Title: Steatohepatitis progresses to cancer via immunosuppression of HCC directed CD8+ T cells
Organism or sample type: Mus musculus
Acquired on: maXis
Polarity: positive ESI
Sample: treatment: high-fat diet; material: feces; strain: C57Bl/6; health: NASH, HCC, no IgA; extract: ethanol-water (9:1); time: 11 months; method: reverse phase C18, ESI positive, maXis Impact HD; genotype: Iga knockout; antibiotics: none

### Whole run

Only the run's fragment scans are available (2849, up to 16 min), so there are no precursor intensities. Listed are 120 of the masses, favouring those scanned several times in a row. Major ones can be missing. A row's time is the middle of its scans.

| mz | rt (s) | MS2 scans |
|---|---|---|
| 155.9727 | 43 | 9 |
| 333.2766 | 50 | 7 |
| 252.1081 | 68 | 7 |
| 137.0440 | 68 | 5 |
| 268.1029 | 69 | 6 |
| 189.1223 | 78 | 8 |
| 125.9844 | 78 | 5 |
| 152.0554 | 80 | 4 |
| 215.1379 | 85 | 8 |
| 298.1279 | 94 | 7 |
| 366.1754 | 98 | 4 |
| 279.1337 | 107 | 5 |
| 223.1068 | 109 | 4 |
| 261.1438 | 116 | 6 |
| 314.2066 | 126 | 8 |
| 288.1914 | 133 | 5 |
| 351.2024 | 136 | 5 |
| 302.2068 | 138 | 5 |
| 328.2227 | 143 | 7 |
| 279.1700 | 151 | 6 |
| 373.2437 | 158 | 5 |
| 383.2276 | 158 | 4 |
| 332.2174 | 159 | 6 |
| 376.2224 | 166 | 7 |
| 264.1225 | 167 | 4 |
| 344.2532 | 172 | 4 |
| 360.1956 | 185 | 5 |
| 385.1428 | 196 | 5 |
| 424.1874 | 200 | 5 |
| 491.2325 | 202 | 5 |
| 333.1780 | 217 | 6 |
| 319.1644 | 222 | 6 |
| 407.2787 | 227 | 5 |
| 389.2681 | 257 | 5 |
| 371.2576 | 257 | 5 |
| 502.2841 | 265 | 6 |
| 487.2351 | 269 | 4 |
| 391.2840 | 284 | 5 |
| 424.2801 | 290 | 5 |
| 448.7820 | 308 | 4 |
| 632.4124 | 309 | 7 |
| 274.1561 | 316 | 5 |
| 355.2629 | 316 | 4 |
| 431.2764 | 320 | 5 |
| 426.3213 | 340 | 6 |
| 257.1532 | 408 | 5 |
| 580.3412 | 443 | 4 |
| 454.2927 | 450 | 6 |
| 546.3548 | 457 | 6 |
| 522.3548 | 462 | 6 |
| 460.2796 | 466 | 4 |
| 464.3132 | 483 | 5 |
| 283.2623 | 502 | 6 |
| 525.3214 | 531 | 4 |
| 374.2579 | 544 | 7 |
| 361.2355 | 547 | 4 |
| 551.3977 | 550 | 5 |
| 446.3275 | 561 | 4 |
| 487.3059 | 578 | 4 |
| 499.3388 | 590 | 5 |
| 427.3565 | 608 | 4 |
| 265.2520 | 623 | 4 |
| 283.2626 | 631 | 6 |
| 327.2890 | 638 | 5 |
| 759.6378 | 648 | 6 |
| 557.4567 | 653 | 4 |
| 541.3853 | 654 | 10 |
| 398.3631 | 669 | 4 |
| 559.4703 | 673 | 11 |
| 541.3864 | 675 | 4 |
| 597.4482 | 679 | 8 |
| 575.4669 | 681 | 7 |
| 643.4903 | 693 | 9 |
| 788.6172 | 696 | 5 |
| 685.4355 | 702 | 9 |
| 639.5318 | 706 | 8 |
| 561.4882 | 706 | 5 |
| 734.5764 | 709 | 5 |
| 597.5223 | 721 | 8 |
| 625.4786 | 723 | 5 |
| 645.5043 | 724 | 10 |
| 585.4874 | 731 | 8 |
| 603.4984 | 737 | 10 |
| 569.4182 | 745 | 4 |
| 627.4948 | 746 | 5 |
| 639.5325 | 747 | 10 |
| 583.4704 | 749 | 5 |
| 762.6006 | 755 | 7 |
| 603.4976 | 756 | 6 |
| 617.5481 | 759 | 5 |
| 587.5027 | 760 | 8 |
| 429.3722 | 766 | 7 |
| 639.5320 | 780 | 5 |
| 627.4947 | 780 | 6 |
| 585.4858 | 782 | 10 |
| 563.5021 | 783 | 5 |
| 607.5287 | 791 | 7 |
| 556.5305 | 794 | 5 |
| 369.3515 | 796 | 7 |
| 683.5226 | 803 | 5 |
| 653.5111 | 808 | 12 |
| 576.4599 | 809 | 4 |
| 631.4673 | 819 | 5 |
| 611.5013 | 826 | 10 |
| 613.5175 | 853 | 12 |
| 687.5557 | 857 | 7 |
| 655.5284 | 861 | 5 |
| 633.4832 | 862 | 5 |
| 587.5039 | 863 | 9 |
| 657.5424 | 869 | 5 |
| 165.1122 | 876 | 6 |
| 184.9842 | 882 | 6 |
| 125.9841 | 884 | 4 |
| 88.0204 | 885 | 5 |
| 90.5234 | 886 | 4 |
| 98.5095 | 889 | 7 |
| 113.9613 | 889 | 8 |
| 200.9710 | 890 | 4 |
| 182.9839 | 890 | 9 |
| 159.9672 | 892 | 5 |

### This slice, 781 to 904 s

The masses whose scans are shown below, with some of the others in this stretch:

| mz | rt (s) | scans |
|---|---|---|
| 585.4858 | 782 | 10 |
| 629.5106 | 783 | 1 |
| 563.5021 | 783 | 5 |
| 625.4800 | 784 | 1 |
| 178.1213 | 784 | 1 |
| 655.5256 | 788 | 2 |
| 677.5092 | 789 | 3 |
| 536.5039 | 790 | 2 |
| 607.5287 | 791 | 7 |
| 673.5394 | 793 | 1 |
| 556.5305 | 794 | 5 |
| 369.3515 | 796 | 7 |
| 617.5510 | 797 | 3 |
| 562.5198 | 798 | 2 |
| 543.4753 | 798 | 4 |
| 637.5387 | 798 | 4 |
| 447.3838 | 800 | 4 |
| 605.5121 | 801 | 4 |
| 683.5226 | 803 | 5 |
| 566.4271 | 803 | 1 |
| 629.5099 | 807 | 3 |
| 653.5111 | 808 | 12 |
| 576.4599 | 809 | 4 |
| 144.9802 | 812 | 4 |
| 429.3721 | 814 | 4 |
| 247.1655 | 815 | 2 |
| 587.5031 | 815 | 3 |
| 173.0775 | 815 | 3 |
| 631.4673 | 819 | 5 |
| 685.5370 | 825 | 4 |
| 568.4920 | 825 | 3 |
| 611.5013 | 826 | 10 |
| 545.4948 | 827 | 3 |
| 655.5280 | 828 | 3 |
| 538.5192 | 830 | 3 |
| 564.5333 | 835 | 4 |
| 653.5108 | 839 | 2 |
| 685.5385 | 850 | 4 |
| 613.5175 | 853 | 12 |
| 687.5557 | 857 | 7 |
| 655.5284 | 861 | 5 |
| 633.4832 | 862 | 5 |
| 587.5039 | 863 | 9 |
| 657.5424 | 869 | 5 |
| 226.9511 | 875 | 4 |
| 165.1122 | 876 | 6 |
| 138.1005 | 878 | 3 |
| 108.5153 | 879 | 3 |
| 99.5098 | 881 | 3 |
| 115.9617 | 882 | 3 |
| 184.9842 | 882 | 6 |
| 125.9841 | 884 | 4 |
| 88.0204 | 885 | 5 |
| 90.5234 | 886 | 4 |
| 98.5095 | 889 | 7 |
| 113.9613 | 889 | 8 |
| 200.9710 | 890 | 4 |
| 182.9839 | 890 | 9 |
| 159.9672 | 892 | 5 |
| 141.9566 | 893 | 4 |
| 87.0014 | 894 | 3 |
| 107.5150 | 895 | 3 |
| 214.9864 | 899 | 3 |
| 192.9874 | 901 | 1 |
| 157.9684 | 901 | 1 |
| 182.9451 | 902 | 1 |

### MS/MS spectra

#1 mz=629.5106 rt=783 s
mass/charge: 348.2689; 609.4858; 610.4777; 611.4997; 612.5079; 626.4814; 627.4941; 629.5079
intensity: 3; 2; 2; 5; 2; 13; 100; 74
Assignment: Ion formula probably C38H70NaO5+. Another ion of the same compound would help confirm this.

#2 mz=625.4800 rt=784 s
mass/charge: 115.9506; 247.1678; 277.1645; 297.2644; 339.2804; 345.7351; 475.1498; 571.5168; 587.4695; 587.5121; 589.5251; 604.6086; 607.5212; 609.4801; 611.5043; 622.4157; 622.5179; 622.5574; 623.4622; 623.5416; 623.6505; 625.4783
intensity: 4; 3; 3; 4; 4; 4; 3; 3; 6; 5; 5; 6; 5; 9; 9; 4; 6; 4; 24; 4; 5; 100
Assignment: Composition C38H66NaO5+; not identified further. Another ion of the same compound would help confirm this.

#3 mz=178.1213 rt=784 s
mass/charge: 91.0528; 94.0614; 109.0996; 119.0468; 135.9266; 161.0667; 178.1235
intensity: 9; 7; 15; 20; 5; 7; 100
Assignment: Precursor loses C3H9N to 119.0468. By mass alone: 109.0996 C8H13+, 91.0528 C7H7+. Often a marker: 91.0528 (benzyl or tropylium); isomers are possible.

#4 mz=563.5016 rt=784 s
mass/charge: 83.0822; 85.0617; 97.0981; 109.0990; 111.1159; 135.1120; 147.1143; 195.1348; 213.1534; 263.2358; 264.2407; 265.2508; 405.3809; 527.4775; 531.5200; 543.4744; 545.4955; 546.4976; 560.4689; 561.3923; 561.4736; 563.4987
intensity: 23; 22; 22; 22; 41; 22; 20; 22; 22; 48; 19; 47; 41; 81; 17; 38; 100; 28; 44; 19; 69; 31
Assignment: Ion formula probably C36H67O4+.

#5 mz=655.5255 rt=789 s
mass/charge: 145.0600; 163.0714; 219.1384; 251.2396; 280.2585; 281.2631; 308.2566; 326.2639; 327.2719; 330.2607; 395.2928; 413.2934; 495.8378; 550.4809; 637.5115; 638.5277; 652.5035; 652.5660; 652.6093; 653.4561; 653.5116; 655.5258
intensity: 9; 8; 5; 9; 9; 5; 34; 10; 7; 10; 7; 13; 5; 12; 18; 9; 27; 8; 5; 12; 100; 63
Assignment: Precursor loses H2O to 637.5115. By mass alone: 145.0600 C5H9N2O3+.

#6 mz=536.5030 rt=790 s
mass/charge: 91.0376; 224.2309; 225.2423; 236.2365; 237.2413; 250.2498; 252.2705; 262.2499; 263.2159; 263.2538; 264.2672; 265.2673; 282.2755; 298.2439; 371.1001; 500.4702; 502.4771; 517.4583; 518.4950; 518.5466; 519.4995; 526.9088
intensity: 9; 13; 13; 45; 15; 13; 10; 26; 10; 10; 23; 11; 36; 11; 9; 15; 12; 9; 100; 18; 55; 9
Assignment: Composition C34H66NO3+; not identified further.

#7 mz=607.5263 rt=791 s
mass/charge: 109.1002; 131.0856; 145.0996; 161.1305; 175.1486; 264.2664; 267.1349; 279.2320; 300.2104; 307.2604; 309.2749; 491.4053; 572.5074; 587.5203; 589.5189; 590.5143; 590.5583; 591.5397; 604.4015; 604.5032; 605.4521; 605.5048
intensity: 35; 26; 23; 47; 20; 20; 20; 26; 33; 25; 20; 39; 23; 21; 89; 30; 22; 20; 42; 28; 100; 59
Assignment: Ion formula probably C38H71O5+. A better scan would help confirm this.

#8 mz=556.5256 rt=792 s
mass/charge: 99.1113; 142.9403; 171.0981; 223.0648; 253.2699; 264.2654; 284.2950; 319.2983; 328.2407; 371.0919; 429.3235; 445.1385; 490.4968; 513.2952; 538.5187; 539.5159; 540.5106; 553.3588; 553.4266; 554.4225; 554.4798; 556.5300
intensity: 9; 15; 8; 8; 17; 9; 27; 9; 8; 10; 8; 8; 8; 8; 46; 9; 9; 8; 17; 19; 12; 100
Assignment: Not annotated.

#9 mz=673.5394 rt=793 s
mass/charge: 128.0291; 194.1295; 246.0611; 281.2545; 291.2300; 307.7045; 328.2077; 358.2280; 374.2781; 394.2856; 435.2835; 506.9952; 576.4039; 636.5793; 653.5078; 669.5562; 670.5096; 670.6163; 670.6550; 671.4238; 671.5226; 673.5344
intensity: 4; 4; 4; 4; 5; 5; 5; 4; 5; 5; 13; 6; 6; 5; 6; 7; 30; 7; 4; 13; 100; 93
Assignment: Ion formula probably C42H73O6+.

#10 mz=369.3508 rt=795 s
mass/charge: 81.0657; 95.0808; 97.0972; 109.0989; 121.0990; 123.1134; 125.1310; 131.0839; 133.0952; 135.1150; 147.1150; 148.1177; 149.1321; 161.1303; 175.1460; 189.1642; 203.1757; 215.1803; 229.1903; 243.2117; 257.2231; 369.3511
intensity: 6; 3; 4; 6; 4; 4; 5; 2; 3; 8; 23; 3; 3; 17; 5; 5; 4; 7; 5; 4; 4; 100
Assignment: By mass alone: 147.1150 C11H15+, 135.1150 C10H15+, 131.0839 C10H11+, 125.1310 C9H17+.

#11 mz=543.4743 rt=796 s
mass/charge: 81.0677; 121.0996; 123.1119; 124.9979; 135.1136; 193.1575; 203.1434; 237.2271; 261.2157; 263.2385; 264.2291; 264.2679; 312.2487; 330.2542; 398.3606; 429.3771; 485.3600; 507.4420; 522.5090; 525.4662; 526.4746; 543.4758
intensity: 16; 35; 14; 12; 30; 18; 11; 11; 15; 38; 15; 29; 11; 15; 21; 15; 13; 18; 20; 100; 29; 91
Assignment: Ion formula probably C36H63O3+. A better scan would help confirm this.

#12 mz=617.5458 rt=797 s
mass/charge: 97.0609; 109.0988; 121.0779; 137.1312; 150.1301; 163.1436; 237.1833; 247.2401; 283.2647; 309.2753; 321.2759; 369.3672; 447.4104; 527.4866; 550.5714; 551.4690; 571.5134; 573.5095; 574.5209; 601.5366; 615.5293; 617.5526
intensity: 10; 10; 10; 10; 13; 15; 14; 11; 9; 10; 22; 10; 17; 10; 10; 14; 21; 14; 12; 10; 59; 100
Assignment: By mass alone: 137.1312 C10H17+.

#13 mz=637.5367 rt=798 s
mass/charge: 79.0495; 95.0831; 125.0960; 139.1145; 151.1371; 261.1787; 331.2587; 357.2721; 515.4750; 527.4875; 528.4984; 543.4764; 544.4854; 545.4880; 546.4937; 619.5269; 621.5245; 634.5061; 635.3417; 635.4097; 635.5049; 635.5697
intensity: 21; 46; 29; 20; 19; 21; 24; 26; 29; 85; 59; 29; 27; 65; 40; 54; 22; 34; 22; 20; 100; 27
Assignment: Ion formula probably C39H73O6+. A better scan would help confirm this. Some main peaks are unassigned, so the spectrum may be mixed.

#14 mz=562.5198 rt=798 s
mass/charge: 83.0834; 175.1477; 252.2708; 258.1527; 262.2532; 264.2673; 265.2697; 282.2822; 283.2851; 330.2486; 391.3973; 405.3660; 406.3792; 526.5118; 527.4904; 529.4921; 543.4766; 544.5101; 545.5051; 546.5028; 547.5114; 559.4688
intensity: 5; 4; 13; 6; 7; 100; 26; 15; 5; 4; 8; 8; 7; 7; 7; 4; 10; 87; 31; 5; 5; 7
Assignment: Composition C36H68NO3+; not identified further. A better scan would help confirm this.

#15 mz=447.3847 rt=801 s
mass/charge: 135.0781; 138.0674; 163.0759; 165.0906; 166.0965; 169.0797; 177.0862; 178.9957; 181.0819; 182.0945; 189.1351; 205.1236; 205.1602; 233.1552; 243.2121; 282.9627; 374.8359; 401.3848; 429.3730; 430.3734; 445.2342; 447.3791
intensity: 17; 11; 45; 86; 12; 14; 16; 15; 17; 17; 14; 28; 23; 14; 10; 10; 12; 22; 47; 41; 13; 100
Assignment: Ion formula probably C29H51O3+. A better scan would help confirm this.

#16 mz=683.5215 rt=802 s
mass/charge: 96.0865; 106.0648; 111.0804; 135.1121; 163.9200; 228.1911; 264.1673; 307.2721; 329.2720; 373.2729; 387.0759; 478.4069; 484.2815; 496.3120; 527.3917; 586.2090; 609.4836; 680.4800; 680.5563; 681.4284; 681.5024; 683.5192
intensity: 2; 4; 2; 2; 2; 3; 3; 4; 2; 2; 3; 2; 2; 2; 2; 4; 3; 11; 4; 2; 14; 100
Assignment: Ion formula probably C43H71O6+. A better scan would help confirm this.

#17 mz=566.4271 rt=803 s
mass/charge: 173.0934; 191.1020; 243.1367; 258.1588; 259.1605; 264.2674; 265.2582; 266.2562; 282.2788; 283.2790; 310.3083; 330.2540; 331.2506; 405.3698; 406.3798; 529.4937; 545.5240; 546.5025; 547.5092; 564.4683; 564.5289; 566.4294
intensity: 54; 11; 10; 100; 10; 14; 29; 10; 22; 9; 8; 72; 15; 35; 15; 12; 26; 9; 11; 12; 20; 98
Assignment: Ion formula probably C30H56N5O5+. The call may need more than this one scan. Confidence 0.63.
Candidates for C30H55N5O5 [M+H]+, with the chance of each:
- O=C1CCCCCNC(=O)CCCCCNC(=O)CCCCCNC(=O)CCCCCNC(=O)CCCCCN1: 0.24
- other: 0.76
Peak assignments:
- 173.0934 C10H11N3+•
- 191.1020 C7H15N2O4+
- 243.1367 C16H19O2+
- 258.1588 C15H20N3O+
- 264.2674 C18H34N+
- 266.2562 C16H32N3+
- 310.3083 C20H40NO+
- 330.2540 C22H34O2+•
- 405.3698 C27H49O2+
- 566.4294 precursor

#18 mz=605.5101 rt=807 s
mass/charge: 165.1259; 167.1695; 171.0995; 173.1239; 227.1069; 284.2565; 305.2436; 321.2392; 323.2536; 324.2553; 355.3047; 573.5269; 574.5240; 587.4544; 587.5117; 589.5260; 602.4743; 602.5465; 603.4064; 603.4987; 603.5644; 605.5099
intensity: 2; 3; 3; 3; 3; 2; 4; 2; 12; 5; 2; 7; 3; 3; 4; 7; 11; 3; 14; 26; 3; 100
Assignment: Ion formula probably C38H69O5+. A better scan would help confirm this.

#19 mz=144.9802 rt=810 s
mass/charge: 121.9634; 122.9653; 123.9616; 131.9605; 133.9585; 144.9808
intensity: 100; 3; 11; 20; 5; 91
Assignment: Reads as inorganic or metal-containing ion. Confidence 0.80.

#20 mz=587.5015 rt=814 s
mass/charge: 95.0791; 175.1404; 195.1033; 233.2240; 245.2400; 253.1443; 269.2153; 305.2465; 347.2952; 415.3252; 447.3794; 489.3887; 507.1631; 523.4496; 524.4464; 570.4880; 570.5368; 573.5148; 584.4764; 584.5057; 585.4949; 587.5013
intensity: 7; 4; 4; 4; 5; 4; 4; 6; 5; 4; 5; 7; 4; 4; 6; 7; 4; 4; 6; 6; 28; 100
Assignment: Ion formula probably C38H67O4+. A better scan would help confirm this.

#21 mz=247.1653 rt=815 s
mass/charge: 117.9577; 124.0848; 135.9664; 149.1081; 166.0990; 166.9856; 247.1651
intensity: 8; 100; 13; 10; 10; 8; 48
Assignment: Ion formula probably C12H19N6+. A better scan would help confirm this. Some main peaks are unassigned, so the spectrum may be mixed.

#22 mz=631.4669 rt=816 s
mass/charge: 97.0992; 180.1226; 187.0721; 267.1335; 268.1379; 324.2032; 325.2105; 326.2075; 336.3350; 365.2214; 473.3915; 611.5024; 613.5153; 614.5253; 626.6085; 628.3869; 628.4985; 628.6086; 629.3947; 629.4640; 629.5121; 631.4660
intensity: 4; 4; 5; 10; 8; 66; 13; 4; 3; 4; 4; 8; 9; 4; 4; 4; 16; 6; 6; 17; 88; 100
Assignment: Ion formula probably C40H64NaO4+. Another ion of the same compound would help confirm this.

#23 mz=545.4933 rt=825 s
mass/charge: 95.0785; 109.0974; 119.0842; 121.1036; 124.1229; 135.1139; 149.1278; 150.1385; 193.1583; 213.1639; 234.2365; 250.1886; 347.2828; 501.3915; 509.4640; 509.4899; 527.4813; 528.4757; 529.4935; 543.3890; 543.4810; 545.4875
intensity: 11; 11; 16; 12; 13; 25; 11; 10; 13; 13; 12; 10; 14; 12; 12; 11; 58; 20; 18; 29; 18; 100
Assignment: Precursor loses H2O to 527.4813. By mass alone: 119.0842 C9H11+.

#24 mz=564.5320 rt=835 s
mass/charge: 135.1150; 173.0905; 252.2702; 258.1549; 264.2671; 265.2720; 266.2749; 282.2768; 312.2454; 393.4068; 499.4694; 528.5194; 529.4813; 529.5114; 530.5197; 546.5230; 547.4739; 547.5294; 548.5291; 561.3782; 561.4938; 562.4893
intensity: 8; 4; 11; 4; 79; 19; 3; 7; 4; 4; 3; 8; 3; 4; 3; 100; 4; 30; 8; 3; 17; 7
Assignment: Level 3: Cer 18:1;O2/18:1 | C36H69NO3 | [M+H]+.
Peak assignments:
- 135.1150 C10H15+
- 264.2671 C18H34N+
- 282.2768 C18H36NO+
- 393.4068 C27H53O+

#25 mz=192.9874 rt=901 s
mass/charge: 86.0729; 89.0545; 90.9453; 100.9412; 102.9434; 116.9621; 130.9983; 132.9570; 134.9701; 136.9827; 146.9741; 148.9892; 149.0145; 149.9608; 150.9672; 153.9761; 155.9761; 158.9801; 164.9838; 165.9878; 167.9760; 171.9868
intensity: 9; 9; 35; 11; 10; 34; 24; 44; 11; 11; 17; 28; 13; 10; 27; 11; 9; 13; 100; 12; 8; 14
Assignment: Reads as inorganic or metal-containing ion. Confidence 0.65.

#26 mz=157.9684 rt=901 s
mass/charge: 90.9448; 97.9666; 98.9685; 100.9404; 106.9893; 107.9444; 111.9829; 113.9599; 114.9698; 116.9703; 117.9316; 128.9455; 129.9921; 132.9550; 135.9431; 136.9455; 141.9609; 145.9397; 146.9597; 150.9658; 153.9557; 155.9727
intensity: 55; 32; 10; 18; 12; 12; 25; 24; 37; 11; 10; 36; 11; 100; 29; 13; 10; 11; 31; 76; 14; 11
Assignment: Reads as inorganic or metal-containing ion. Confidence 0.65.

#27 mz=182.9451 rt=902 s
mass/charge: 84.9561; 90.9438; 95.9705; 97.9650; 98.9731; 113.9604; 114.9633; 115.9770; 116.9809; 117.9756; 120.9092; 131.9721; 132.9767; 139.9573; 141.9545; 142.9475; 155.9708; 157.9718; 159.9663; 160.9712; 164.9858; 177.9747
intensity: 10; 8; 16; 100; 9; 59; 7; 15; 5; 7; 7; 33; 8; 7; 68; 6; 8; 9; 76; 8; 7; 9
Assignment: Ion formula probably C5HClNaO4+. Some main peaks are unassigned, so the spectrum may be mixed.

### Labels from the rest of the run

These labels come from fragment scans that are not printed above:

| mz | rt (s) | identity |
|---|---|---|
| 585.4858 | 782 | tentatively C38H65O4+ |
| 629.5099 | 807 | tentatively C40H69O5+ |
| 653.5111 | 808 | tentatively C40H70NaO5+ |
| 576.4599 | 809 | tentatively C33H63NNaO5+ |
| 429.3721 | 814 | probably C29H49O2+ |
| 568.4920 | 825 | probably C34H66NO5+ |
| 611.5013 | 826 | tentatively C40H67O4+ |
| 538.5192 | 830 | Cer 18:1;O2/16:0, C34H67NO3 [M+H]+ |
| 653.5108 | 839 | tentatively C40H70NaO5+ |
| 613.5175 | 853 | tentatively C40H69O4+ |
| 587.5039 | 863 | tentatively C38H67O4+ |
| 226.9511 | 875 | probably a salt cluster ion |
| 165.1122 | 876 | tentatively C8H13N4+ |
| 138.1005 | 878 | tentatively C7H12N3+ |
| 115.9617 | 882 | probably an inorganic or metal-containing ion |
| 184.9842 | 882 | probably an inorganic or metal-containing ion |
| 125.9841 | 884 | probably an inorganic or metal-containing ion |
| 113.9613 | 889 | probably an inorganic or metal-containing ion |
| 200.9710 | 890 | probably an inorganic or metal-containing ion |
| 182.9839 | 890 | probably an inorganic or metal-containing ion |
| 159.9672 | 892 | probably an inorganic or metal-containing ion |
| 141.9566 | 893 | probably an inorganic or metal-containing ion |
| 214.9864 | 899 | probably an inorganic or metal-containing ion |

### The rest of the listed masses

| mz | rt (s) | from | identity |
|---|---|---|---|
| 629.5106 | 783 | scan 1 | tentatively C38H70NaO5+ |
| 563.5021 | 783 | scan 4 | tentatively C36H67O4+ |
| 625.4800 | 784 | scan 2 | probably C38H66NaO5+ |
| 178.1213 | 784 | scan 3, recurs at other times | no label (perhaps background, or a peak's tail) |
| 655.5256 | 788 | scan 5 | no label |
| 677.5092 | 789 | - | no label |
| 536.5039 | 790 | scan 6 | probably C34H66NO3+ |
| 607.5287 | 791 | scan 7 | tentatively C38H71O5+ |
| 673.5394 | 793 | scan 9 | tentatively C42H73O6+ |
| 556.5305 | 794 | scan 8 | no label |
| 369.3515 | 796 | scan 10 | no label |
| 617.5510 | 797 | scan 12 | no label |
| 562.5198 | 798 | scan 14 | probably C36H68NO3+ |
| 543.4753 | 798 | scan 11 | tentatively C36H63O3+ |
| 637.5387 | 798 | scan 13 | tentatively C39H73O6+ (the spectrum may be mixed) |
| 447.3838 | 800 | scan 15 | tentatively C29H51O3+ |
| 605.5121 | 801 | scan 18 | tentatively C38H69O5+ |
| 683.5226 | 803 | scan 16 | tentatively C43H71O6+ |
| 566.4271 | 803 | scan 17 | tentatively C30H56N5O5+ |
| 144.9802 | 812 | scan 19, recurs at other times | probably an inorganic or metal-containing ion (perhaps background, or a peak's tail) |
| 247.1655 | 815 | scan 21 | tentatively C12H19N6+ (the spectrum may be mixed) |
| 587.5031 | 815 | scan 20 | tentatively C38H67O4+ |
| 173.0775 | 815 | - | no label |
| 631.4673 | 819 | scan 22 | tentatively C40H64NaO4+ |
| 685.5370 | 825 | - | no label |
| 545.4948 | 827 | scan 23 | no label |
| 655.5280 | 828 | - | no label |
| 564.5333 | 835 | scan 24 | Cer 18:1;O2/18:1, C36H69NO3 [M+H]+ |
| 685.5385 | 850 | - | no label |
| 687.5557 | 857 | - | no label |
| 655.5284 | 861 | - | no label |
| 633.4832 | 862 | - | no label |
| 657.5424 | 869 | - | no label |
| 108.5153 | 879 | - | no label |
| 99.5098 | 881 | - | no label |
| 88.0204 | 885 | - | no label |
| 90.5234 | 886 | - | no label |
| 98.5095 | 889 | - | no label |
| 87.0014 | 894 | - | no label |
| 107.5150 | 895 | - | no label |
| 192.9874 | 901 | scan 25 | probably an inorganic or metal-containing ion |
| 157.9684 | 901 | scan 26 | probably an inorganic or metal-containing ion |
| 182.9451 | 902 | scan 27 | tentatively C5HClNaO4+ (the spectrum may be mixed) |